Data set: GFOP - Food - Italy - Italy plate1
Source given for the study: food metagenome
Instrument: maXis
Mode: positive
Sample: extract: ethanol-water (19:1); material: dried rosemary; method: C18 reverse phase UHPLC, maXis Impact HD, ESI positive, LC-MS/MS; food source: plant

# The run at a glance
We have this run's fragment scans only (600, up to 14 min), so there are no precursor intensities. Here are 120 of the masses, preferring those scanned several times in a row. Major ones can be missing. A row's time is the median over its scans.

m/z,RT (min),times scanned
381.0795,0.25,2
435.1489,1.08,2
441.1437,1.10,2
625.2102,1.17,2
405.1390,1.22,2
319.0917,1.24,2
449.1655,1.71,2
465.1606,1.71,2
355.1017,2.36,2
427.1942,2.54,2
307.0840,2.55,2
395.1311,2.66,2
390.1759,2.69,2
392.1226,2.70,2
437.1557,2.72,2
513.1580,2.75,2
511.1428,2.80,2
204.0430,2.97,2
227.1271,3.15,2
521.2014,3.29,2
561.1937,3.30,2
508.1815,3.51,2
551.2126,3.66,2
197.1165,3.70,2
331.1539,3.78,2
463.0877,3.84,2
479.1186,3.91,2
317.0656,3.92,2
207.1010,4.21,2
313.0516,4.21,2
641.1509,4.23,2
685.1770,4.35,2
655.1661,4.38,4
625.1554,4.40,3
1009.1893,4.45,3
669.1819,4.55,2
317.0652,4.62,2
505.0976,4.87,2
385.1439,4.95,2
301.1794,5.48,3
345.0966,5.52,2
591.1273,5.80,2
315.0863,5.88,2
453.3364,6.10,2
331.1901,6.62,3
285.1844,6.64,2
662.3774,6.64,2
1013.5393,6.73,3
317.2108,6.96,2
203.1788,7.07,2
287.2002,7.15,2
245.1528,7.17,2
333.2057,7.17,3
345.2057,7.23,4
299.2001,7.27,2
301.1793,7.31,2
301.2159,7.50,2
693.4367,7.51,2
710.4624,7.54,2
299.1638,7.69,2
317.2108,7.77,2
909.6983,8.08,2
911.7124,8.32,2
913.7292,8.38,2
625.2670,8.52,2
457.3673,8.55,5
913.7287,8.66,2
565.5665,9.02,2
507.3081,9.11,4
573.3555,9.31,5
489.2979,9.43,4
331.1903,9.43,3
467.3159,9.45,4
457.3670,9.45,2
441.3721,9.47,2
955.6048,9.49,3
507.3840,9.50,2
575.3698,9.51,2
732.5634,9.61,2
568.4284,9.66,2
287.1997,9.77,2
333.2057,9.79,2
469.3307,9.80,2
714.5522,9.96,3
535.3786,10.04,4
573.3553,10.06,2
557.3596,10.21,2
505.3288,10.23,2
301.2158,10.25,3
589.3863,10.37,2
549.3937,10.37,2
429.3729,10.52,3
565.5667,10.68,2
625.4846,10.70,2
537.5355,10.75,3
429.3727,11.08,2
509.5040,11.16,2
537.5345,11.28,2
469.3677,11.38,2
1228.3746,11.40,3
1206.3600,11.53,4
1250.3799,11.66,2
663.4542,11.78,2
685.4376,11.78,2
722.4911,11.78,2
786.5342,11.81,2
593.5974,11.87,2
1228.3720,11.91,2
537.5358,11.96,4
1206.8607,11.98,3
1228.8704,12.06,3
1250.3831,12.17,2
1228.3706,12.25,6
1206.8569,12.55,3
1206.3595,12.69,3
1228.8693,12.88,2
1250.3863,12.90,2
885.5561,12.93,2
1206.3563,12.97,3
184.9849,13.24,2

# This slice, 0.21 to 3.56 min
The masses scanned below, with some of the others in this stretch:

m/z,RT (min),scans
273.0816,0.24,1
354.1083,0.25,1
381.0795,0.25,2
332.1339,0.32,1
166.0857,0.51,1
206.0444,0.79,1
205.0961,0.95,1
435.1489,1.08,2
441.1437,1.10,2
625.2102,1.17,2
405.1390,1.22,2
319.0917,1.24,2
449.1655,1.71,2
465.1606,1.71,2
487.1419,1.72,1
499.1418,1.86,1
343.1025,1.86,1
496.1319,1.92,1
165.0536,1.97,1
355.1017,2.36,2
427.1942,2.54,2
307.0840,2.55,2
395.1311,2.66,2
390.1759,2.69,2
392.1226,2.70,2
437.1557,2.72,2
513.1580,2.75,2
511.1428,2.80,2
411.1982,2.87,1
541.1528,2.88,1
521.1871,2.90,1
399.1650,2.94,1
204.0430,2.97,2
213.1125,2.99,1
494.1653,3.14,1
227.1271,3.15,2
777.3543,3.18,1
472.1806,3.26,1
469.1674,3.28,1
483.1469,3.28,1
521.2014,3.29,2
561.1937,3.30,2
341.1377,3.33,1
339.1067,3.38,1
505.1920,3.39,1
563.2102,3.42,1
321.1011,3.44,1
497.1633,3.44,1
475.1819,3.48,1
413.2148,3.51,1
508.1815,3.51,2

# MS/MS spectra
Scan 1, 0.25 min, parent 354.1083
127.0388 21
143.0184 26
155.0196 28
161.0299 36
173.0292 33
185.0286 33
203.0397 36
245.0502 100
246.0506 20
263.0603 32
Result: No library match. Ranked ion formulas (unconfirmed): C16H18F2N3O2S+ 0.86. The first would be C16H17F2N3O2S as [M+H]+. If C16H18F2N3O2S+: peaks explained: 263.0603 C13H9F2N2O2+, 245.0502 C13H7F2N2O+, 203.0397 C11H5F2N2+, 127.0388 C4H9F2S+.

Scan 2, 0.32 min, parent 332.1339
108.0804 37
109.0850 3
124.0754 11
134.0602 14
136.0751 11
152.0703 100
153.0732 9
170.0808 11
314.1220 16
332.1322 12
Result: Tentatively Pyridoxine + O-Hex, Cc1ncc(COC2OC(CO)C(O)C(O)C2O)c(CO)c1O or a related isomer (C14H21NO8, [M+H]+). Class: Pyridines and derivatives.
Peak formulas, by exact mass: m/z 108.0804 C7H10N+; m/z 124.0754 C7H10NO+; m/z 134.0602 C8H8NO+; m/z 136.0751 C8H10NO+; m/z 152.0703 C8H10NO2+; m/z 170.0808 C8H12NO3+; m/z 314.1220 C14H20NO7+ loss of H2O; m/z 332.1322 precursor
Structure candidates for C14H21NO8 [M+H]+, most likely first: Pyridoxine + O-Hex, Cc1ncc(COC2OC(CO)C(O)C(O)C2O)c(CO)c1O, p=0.24; Cc1ncc(COCC2OC(O)C(O)C(O)C2O)c(CO)c1O, p=0.06; Cc1ncc(COC2(CO)OC(CO)C(O)C2O)c(CO)c1O, p=0.04; something else, p=0.66

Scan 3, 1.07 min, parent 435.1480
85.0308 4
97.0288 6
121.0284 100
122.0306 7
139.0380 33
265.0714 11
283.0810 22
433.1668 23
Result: Tentatively O=C(OCC1OC(OCC(O)C(O)C(O)CO)C(O)C(O)C1O)c1ccc(O)cc1 or a related isomer (C18H26O12, [M+H]+).
Peak formulas, by exact mass: m/z 97.0288 C5H5O2+; m/z 121.0284 C7H5O2+; m/z 139.0380 C7H7O3+; m/z 283.0810 C13H15O7+
Structure candidates for C18H26O12 [M+H]+, most likely first: O=C(OCC1OC(OCC(O)C(O)C(O)CO)C(O)C(O)C1O)c1ccc(O)cc1, p=0.13; something else, p=0.87

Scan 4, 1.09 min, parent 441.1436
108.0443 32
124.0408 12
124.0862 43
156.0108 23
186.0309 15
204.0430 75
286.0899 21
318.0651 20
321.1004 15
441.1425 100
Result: [M+H]+ of C18H24N4O7S, probably Cc1cc(C)nc(NS(=O)(=O)c2ccc(NC3OC(CO)C(O)C(O)C3O)cc2)n1. Class: Benzene and substituted derivatives.
Peak formulas, by exact mass: m/z 108.0443 C6H6NO+; m/z 124.0862 C6H10N3+ (*Nc1nc(C)cc(C)n1); m/z 156.0108 C6H6NO2S+; m/z 186.0309 C11H6O3+•; m/z 318.0651 C15H14N2O4S+•; m/z 441.1425 precursor
Structure candidates for C18H24N4O7S [M+H]+, most likely first: Cc1cc(C)nc(NS(=O)(=O)c2ccc(NC3OC(CO)C(O)C(O)C3O)cc2)n1, p=0.75; something else, p=0.25

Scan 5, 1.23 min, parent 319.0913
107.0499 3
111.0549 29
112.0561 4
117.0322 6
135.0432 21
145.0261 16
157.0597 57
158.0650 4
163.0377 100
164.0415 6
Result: Ion C15H15N2O6+, likely [M+H]+ of C15H14N2O6; structure open.
Peak formulas, by exact mass: m/z 111.0549 C5H7N2O+; m/z 117.0322 C8H5O+; m/z 135.0432 C8H7O2+; m/z 157.0597 C6H9N2O3+; m/z 163.0377 C9H7O3+
Structure candidates for C15H14N2O6 [M+H]+, most likely first: O=C(C=Cc1ccc(O)c(O)c1)OC(Cc1cnc[nH]1)C(=O)O (in silico), p=0.19; something else, p=0.81

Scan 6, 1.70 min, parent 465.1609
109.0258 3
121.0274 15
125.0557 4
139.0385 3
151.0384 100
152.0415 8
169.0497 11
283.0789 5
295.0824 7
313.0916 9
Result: Ion C19H29O13+, likely [M+H]+ of C19H28O13; structure open. Class: Tannins.
Peak formulas, by exact mass: m/z 121.0274 C7H5O2+; m/z 151.0384 C8H7O3+; m/z 169.0497 C8H9O4+; m/z 283.0789 C13H15O7+; m/z 313.0916 C14H17O8+

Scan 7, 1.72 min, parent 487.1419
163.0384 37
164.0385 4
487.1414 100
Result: Appears at about the same time as scan 6, and the two masses fit one molecule, C19H28O13, as [M+H]+ there and [M+Na]+ here. So this ion is probably C19H28NaO13+.
Peak formulas, by exact mass: m/z 163.0384 C9H7O3+; m/z 487.1414 precursor

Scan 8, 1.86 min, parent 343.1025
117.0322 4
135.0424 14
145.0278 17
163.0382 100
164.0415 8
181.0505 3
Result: Tentatively Caffeic acid hexoside, O=C(C=Cc1ccc(O)c(O)c1)OC1OC(CO)C(O)C(O)C1O or a related isomer (C15H18O9, [M+H]+). Class: Cinnamic acids and derivatives.
Peak formulas, by exact mass: m/z 117.0322 C8H5O+; m/z 145.0278 C9H5O2+; m/z 163.0382 C9H7O3+

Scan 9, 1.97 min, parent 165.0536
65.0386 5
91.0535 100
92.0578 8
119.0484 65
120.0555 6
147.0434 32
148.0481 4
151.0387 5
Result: The ion is C9H9O3+. Class: Cinnamic acids and derivatives.
Peak formulas, by exact mass: m/z 65.0386 C5H5+; m/z 91.0535 C7H7+ loss of C2H2O3; m/z 119.0484 C8H7O+ loss of CH2O2; m/z 147.0434 C9H7O2+ loss of H2O; m/z 151.0387 C8H7O3+ loss of CH2

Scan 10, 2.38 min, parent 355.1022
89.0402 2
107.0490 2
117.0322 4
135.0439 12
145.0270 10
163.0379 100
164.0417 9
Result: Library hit: Chlorogenic Acid; C16H18O9; [M+H]+; O=C(C=Cc1ccc(O)c(O)c1)OC1CC(O)(C(=O)O)CC(O)C1O. Alternative with the same formula: Cryptochlorogenic acid (O=C(C=Cc1ccc(O)c(O)c1)OC1C(O)CC(O)(C(=O)O)CC1O). Compound class: Organic oxygen compounds / Organooxygen compounds.
Peak formulas, by exact mass: m/z 117.0322 C8H5O+; m/z 135.0439 C8H7O2+; m/z 145.0270 C9H5O2+; m/z 163.0379 C9H7O3+

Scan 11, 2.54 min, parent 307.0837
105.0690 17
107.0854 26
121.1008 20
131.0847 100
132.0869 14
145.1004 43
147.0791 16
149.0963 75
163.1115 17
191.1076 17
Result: Best ion formula, uncertain: C12H19O7S+.
Peak formulas, by exact mass: m/z 105.0690 C8H9+; m/z 107.0854 C8H11+; m/z 121.1008 C9H13+; m/z 131.0847 C10H11+; m/z 145.1004 C11H13+; m/z 147.0791 C10H11O+; m/z 149.0963 C10H13O+; m/z 163.1115 C11H15O+
Structure candidates for C12H18O7S [M+H]+, most likely first: Sulfo jasmonate, O=C(O)CC1CCC(=O)C1CC=CCCOS(=O)(=O)O, p=0.23; CC(C=CCC1C(=O)CCC1CC(=O)O)OS(=O)(=O)O, p=0.06; something else, p=0.71

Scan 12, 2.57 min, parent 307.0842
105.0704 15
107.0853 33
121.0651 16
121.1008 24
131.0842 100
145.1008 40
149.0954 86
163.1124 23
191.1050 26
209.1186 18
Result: Best ion formula, uncertain: C12H19O7S+.
Peak formulas, by exact mass: m/z 105.0704 C8H9+; m/z 107.0853 C8H11+; m/z 121.0651 C8H9O+; m/z 121.1008 C9H13+; m/z 131.0842 C10H11+; m/z 145.1008 C11H13+; m/z 149.0954 C10H13O+
Structure candidates for C12H18O7S [M+H]+, most likely first: Sulfo jasmonate, O=C(O)CC1CCC(=O)C1CC=CCCOS(=O)(=O)O, p=0.23; CC(C=CCC1C(=O)CCC1CC(=O)O)OS(=O)(=O)O, p=0.06; something else, p=0.71

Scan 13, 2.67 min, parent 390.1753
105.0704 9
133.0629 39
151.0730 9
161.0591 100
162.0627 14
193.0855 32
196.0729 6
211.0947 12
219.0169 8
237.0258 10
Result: Putatively Syringin (C17H24O9, [M+NH4]+): COc1cc(C=CCO)cc(OC)c1OC1OC(CO)C(O)C(O)C1O Isomers are not excluded. Belongs to Organooxygen compounds.
Peak formulas, by exact mass: m/z 105.0704 C8H9+; m/z 161.0591 C10H9O2+; m/z 193.0855 C11H13O3+; m/z 211.0947 C11H15O4+

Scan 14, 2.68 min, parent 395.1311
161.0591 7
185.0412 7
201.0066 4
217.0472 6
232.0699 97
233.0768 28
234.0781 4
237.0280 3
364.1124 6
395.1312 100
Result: Comes out with scan 13, and together they fit one molecule, C17H24O9, as [M+NH4]+ there and [M+Na]+ here. Level 2: Syringin | C17H24O9 | [M+Na]+ | COc1cc(C=CCO)cc(OC)c1OC1OC(CO)C(O)C(O)C1O No standard was run, so an isomer is possible. Class: Organooxygen compounds.
Peak formulas, by exact mass: m/z 185.0412 C6H10NaO5+; m/z 217.0472 C10H10NaO4+; m/z 232.0699 C11H13NaO4+•; m/z 233.0768 C11H14NaO4+; m/z 395.1312 precursor

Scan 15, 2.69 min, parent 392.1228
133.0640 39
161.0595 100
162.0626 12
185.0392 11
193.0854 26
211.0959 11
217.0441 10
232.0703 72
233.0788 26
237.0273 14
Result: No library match. No formula scored well.

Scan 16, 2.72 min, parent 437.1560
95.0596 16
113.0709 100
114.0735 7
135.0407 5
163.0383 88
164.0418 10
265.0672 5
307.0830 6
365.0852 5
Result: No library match. Ranked ion formulas (unconfirmed): C21H21N6O5+ 0.19. Fragments with one fitting formula: 113.0709 C5H9N2O+, 95.0596 C5H7N2+.

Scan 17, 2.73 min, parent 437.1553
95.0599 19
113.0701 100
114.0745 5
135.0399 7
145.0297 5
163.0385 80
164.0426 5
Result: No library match. Ranked ion formulas (unconfirmed): C20H25N2O9+ 0.75. The first would be C20H24N2O9 as [M+H]+. If C20H25N2O9+: fragment formulas: 163.0385 C9H7O3+, 135.0399 C3H7N2O4+, 113.0701 C5H9N2O+, 95.0599 C5H7N2+.

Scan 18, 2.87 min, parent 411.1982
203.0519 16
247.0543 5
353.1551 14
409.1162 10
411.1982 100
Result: Ion C19H32NaO8+, likely [M+Na]+ of C19H32O8; structure open.
Peak formulas, by exact mass: m/z 203.0519 C6H12NaO6+; m/z 353.1551 C16H26NaO7+ loss of C3H6O; m/z 411.1982 precursor
Structure candidates for C19H32O8 [M+Na]+, most likely first: CC(=O)CC(O)C1=C(C)CC(OC2OC(CO)C(O)C(O)C2O)CC1(C)C (in silico), p=0.09; Dihydroroseoside, CC(C=CC1(O)C(C)CC(=O)CC1(C)C)OC1OC(CO)C(O)C(O)C1O, p=0.04; something else, p=0.87

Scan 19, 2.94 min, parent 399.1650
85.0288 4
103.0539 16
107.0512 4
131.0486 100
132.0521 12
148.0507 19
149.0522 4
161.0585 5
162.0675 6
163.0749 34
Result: Ion C19H27O9+, likely [M+H]+ of C19H26O9; structure open.
Peak formulas, by exact mass: m/z 103.0539 C8H7+; m/z 131.0486 C9H7O+; m/z 148.0507 C9H8O2+•; m/z 161.0585 C10H9O2+; m/z 163.0749 C10H11O2+

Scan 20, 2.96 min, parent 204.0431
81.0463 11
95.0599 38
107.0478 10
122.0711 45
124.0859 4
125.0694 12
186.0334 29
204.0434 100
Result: Ion C6H10N3O3S+, likely [M+H]+ of C6H9N3O3S; structure open.
Peak formulas, by exact mass: m/z 95.0599 C5H7N2+; m/z 107.0478 C5H5N3+•; m/z 122.0711 C6H8N3+ loss of H2O3S; m/z 124.0859 C6H10N3+ loss of SO3; m/z 186.0334 C6H8N3O2S+ loss of H2O; m/z 204.0434 precursor

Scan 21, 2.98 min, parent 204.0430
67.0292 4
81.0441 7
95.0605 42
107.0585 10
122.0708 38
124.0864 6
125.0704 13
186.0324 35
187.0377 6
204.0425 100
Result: Ion C6H10N3O3S+, likely [M+H]+ of C6H9N3O3S; structure open.
Peak formulas, by exact mass: m/z 67.0292 C3H3N2+; m/z 81.0441 C4H5N2+; m/z 95.0605 C5H7N2+; m/z 122.0708 C6H8N3+ loss of H2O3S; m/z 124.0864 C6H10N3+ loss of SO3; m/z 125.0704 C6H9N2O+ loss of HNO2S; m/z 186.0324 C6H8N3O2S+ loss of H2O; m/z 204.0425 precursor

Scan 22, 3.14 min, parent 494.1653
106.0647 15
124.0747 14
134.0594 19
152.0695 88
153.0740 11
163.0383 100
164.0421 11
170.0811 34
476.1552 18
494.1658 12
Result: Ion C23H28NO11+, likely [M+H]+ of C23H27NO11; structure open.
Peak formulas, by exact mass: m/z 106.0647 C7H8N+; m/z 124.0747 C7H10NO+; m/z 134.0594 C8H8NO+; m/z 152.0695 C8H10NO2+; m/z 163.0383 C9H7O3+; m/z 170.0811 C8H12NO3+; m/z 476.1552 C23H26NO10+ loss of H2O; m/z 494.1658 precursor
Structure candidates for C23H27NO11 [M+H]+, most likely first: Cc1ncc(COC2OC(COC(=O)C=Cc3ccc(O)c(O)c3)C(O)C(O)C2O)c(CO)c1O (in silico), p=0.13; something else, p=0.87

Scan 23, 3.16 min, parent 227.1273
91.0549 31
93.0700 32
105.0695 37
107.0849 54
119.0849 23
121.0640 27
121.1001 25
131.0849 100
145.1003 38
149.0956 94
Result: C12H18O4, seen as [M+H]+. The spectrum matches 12-hydroxyjasmonic acid, O=C(O)CC1CCC(=O)C1CC=CCCO (MSI level 2). Class: Lipids and lipid-like molecules / Fatty Acyls.
Peak formulas, by exact mass: m/z 93.0700 C7H9+; m/z 105.0695 C8H9+; m/z 107.0849 C8H11+; m/z 119.0849 C9H11+; m/z 121.0640 C8H9O+; m/z 121.1001 C9H13+; m/z 131.0849 C10H11+; m/z 145.1003 C11H13+; m/z 149.0956 C10H13O+ loss of C2H6O3

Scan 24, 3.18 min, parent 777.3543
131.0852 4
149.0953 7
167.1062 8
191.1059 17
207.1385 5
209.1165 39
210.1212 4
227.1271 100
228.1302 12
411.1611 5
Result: Best ion formula, uncertain: C36H57O18+.
Peak formulas, by exact mass: m/z 131.0852 C10H11+; m/z 149.0953 C10H13O+; m/z 167.1062 C10H15O2+; m/z 191.1059 C12H15O2+; m/z 209.1165 C12H17O3+; m/z 227.1271 C12H19O4+; m/z 411.1611 C20H27O9+

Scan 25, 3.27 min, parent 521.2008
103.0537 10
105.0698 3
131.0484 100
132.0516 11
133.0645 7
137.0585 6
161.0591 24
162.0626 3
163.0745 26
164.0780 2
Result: The ion is C26H33O11+.
Peak formulas, by exact mass: m/z 103.0537 C8H7+; m/z 131.0484 C9H7O+; m/z 133.0645 C9H9O+; m/z 137.0585 C8H9O2+; m/z 161.0591 C10H9O2+; m/z 163.0745 C10H11O2+

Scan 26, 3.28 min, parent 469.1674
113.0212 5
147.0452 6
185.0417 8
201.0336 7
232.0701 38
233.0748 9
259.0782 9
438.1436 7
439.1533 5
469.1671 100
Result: Tentatively COc1cc(C=CCO)cc(OC)c1OC(CO)COC1OC(CO)C(O)C(O)C1O or a related isomer (C20H30O11, [M+Na]+). Class: Organooxygen compounds.
Peak formulas, by exact mass: m/z 113.0212 C3H6NaO3+; m/z 185.0417 C6H10NaO5+; m/z 232.0701 C11H13NaO4+•; m/z 259.0782 C9H16NaO7+; m/z 439.1533 C19H28NaO10+ loss of CH2O; m/z 469.1671 precursor

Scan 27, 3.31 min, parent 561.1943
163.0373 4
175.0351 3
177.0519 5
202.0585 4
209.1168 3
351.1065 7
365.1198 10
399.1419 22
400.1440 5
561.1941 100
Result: Ion C26H34NaO12+, likely [M+Na]+ of C26H34O12; structure open. Class: Lignan glycosides.
Peak formulas, by exact mass: m/z 175.0351 C8H8NaO3+; m/z 177.0519 C8H10NaO3+; m/z 202.0585 C10H11NaO3+•; m/z 209.1168 C12H17O3+; m/z 351.1065 C17H19O8+; m/z 561.1941 precursor
Structure candidates for C26H34O12 [M+Na]+, most likely first: Citrusin A, COc1cc(C=CCO)ccc1OC(CO)C(O)c1ccc(OC2OC(CO)C(O)C(O)C2O)c(OC)c1, p=0.45; COc1cc(C(O)C(COC2OC(CO)C(O)C(O)C2O)Oc2ccc(C=CCO)cc2OC)ccc1O, p=0.04; COc1ccc(C=CCO)cc1OC(CO)C(O)c1ccc(OC2OC(CO)C(O)C(O)C2O)c(OC)c1, p=0.03; something else, p=0.48

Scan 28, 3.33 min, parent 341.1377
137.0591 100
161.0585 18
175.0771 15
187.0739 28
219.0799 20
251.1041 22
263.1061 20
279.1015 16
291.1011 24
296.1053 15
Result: The ion is C20H21O5+.
Peak formulas, by exact mass: m/z 137.0591 C8H9O2+; m/z 161.0585 C10H9O2+; m/z 187.0739 C12H11O2+; m/z 219.0799 C16H11O+; m/z 263.1061 C18H15O2+ loss of C2H6O3; m/z 279.1015 C18H15O3+ loss of C2H6O2; m/z 291.1011 C19H15O3+

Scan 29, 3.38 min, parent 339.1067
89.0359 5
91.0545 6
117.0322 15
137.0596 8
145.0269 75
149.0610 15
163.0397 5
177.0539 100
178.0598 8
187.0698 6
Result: Best ion formula, uncertain: C16H19O8+. The call may need more than this one scan.
Peak formulas, by exact mass: m/z 91.0545 C7H7+; m/z 117.0322 C8H5O+; m/z 137.0596 C8H9O2+; m/z 145.0269 C9H5O2+; m/z 177.0539 C10H9O3+

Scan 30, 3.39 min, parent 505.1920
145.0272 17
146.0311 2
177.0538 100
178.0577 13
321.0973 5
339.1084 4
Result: Ion C22H33O13+, likely [M+H]+ of C22H32O13; structure open.
Peak formulas, by exact mass: m/z 145.0272 C9H5O2+; m/z 177.0538 C10H9O3+
Structure candidates for C22H32O13 [M+H]+, most likely first: COc1cc(C=CC(=O)OCC2OC(OCC(O)C(O)C(O)C(C)O)C(O)C(O)C2O)ccc1O (in silico), p=0.20; something else, p=0.80

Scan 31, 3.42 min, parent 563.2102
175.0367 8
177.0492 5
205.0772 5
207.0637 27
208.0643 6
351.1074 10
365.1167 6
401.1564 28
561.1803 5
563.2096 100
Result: Best ion formula, uncertain: C26H36NaO12+.
Peak formulas, by exact mass: m/z 175.0367 C8H8NaO3+; m/z 207.0637 C11H11O4+; m/z 351.1074 C17H19O8+; m/z 401.1564 C20H26NaO7+; m/z 563.2096 precursor

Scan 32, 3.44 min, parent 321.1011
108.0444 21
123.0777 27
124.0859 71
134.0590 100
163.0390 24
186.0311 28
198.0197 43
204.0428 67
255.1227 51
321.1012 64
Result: C14H16N4O3S, seen as [M+H]+. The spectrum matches N4-Acetylsulfamethazine, CC(=O)Nc1ccc(S(=O)(=O)Nc2nc(C)cc(C)n2)cc1 (MSI level 2). Compound class: Benzenoids > Benzene and substituted derivatives.
Peak formulas, by exact mass: m/z 123.0777 C6H9N3+•; m/z 124.0859 C6H10N3+ (*Nc1nc(C)cc(C)n1); m/z 134.0590 C8H8NO+ (*c1ccc(NC(C)=O)cc1); m/z 186.0311 C11H6O3+•; m/z 198.0197 C6H6N4O2S+•; m/z 204.0428 C6H10N3O3S+; m/z 255.1227 C14H15N4O+ loss of H2O2S; m/z 321.1012 precursor

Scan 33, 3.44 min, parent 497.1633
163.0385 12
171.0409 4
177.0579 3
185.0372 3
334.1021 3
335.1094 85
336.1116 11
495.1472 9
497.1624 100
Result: Ion C21H30NaO12+, likely [M+Na]+ of C21H30O12; structure open.
Peak formulas, by exact mass: m/z 163.0385 C9H7O3+; m/z 171.0409 C9H8NaO2+; m/z 335.1094 C15H20NaO7+; m/z 497.1624 precursor

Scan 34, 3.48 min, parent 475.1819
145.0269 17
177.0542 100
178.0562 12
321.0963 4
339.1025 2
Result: Elutes with scan 33, and together they fit one molecule, C21H30O12, as [M+Na]+ there and [M+H]+ here. So this ion is probably C21H31O12+.
Peak formulas, by exact mass: m/z 145.0269 C9H5O2+; m/z 177.0542 C10H9O3+

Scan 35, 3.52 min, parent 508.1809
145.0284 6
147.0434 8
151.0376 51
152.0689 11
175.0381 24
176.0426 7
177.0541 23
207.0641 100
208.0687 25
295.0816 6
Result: The ion is C24H30NO11+. A better scan would help confirm this.
Peak formulas, by exact mass: m/z 145.0284 C9H5O2+; m/z 147.0434 C9H7O2+; m/z 151.0376 C8H7O3+; m/z 175.0381 C10H7O3+; m/z 177.0541 C10H9O3+; m/z 207.0641 C11H11O4+; m/z 295.0816 C14H15O7+

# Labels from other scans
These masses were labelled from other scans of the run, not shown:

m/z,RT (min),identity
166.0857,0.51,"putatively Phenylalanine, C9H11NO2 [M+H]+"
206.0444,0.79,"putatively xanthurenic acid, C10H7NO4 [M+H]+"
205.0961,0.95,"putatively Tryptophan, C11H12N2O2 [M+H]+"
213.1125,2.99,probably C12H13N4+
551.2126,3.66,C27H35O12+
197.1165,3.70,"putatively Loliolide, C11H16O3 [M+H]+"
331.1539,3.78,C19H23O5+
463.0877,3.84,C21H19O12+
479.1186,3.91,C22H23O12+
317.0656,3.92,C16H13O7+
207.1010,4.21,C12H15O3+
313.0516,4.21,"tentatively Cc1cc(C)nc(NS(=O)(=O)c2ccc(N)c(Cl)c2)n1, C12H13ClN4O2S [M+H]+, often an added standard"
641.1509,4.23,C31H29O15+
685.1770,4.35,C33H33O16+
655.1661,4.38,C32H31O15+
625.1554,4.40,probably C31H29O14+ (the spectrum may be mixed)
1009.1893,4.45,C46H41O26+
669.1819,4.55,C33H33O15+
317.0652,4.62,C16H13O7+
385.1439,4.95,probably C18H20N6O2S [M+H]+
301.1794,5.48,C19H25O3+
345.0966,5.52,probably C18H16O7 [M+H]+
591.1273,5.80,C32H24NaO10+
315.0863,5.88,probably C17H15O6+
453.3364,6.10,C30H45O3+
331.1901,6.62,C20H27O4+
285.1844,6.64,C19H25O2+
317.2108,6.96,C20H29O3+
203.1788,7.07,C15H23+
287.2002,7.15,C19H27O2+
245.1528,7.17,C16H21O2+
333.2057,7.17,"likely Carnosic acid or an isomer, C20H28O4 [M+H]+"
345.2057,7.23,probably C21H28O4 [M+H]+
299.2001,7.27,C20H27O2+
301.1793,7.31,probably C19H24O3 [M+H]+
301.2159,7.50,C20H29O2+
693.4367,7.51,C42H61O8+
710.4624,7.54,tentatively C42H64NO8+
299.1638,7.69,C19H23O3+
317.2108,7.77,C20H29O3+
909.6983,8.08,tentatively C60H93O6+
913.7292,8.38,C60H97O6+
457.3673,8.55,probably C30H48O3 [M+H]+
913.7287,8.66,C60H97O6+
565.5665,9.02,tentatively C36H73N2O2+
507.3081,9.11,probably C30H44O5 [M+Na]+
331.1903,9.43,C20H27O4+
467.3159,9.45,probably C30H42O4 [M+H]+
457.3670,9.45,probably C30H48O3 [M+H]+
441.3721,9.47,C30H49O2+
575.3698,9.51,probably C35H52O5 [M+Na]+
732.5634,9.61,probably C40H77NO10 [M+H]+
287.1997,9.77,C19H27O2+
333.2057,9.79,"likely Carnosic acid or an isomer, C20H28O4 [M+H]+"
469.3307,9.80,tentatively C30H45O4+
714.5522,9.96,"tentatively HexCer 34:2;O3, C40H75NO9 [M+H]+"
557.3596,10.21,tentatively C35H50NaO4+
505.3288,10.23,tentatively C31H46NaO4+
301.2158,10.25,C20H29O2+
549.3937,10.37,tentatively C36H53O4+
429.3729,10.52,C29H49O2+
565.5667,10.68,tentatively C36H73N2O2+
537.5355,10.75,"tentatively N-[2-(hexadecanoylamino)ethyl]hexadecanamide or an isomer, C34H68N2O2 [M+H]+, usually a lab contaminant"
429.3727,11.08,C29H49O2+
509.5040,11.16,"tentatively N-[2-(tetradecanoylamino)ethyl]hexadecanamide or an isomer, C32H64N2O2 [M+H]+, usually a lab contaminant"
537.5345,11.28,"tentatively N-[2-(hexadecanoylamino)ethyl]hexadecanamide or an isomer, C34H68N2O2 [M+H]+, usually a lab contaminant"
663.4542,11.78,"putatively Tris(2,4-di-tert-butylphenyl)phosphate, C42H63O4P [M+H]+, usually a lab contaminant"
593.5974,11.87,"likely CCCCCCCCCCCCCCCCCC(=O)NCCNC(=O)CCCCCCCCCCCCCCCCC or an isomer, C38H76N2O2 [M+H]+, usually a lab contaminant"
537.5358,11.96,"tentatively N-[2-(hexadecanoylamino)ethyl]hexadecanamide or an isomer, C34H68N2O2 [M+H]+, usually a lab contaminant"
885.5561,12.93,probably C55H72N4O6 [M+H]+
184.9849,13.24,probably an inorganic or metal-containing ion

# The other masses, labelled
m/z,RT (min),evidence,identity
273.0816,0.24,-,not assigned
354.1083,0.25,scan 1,not assigned
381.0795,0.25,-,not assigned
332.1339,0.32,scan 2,"tentatively Pyridoxine + O-Hex or an isomer, C14H21NO8 [M+H]+"
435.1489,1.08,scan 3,"tentatively O=C(OCC1OC(OCC(O)C(O)C(O)CO)C(O)C(O)C1O)c1ccc(O)cc1 or an isomer, C18H26O12 [M+H]+"
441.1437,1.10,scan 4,"likely Cc1cc(C)nc(NS(=O)(=O)c2ccc(NC3OC(CO)C(O)C(O)C3O)cc2)n1, C18H24N4O7S [M+H]+"
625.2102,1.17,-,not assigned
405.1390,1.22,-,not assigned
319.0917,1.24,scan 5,probably C15H14N2O6 [M+H]+
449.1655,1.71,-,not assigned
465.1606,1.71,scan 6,probably C19H28O13 [M+H]+
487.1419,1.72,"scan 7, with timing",probably [M+Na]+ of the molecule that gives 465.1606 (C19H28O13)
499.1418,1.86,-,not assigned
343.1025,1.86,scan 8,"tentatively Caffeic acid hexoside or an isomer, C15H18O9 [M+H]+"
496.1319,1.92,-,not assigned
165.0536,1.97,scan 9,C9H9O3+
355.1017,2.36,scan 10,"putatively Chlorogenic Acid or an isomer, C16H18O9 [M+H]+"
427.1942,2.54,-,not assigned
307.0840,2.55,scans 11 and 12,tentatively C12H19O7S+
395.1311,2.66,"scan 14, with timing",probably [M+Na]+ of the molecule that gives 390.1759 (putatively Syringin or an isomer)
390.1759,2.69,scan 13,"putatively Syringin or an isomer, C17H24O9 [M+NH4]+"
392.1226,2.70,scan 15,not assigned
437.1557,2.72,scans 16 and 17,not assigned
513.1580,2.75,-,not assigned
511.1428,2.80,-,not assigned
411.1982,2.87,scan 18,probably C19H32O8 [M+Na]+
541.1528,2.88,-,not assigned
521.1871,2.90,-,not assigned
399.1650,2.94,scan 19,probably C19H26O9 [M+H]+
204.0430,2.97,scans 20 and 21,probably C6H9N3O3S [M+H]+
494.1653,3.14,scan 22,probably C23H27NO11 [M+H]+
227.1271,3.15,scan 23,"putatively 12-hydroxyjasmonic acid, C12H18O4 [M+H]+"
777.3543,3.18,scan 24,tentatively C36H57O18+
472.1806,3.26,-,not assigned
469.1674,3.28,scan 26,"tentatively COc1cc(C=CCO)cc(OC)c1OC(CO)COC1OC(CO)C(O)C(O)C1O or an isomer, C20H30O11 [M+Na]+"
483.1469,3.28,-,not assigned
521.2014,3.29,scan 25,C26H33O11+
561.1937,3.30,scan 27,probably C26H34O12 [M+Na]+
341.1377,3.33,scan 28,C20H21O5+
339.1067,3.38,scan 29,tentatively C16H19O8+
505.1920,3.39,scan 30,probably C22H32O13 [M+H]+
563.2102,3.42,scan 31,tentatively C26H36NaO12+
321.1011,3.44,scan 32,"putatively N4-Acetylsulfamethazine, C14H16N4O3S [M+H]+"
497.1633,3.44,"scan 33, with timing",probably [M+Na]+ of the molecule that gives 475.1819 (C21H30O12)
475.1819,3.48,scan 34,probably C21H30O12 [M+H]+
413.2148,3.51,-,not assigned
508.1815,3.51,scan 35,probably C24H30NO11+
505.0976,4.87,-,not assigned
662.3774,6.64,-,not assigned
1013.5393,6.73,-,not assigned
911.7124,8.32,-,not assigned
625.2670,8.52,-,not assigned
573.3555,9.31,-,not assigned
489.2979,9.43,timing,probably [M+Na]+ of the molecule that gives 467.3159 (C30H42O4)
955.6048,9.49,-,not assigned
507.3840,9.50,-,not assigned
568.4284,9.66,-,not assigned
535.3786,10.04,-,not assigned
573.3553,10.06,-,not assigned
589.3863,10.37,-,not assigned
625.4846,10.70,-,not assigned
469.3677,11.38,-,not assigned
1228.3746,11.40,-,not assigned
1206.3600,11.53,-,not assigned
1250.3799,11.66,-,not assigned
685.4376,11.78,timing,"probably [M+Na]+ of the molecule that gives 663.4542 (putatively Tris(2,4-di-tert-butylphenyl)phosphate), usually a lab contaminant"
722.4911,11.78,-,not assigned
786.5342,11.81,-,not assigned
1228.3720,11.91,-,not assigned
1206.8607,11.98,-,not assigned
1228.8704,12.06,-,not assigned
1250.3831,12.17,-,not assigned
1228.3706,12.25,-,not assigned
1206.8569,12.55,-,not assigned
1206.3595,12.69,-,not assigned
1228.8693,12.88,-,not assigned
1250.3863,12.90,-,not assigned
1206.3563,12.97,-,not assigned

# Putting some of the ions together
- At 1.71 min, 2 masses probably come from one molecule, C19H28O13: 465.1606 [M+H]+ and 487.1419 [M+Na]+.
- At 2.69 min, 2 masses probably come from one molecule, putatively Syringin or an isomer (C17H24O9): 390.1759 [M+NH4]+ and 395.1311 [M+Na]+.
- At 3.48 min, 2 masses probably come from one molecule, C21H30O12: 475.1819 [M+H]+ and 497.1633 [M+Na]+.
- At 9.45 min, 2 masses probably come from one molecule, C30H42O4: 467.3159 [M+H]+ and 489.2979 [M+Na]+.
- At 11.78 min, 2 masses probably come from one molecule, putatively Tris(2,4-di-tert-butylphenyl)phosphate (C42H63O4P), usually a lab contaminant: 663.4542 [M+H]+ and 685.4376 [M+Na]+.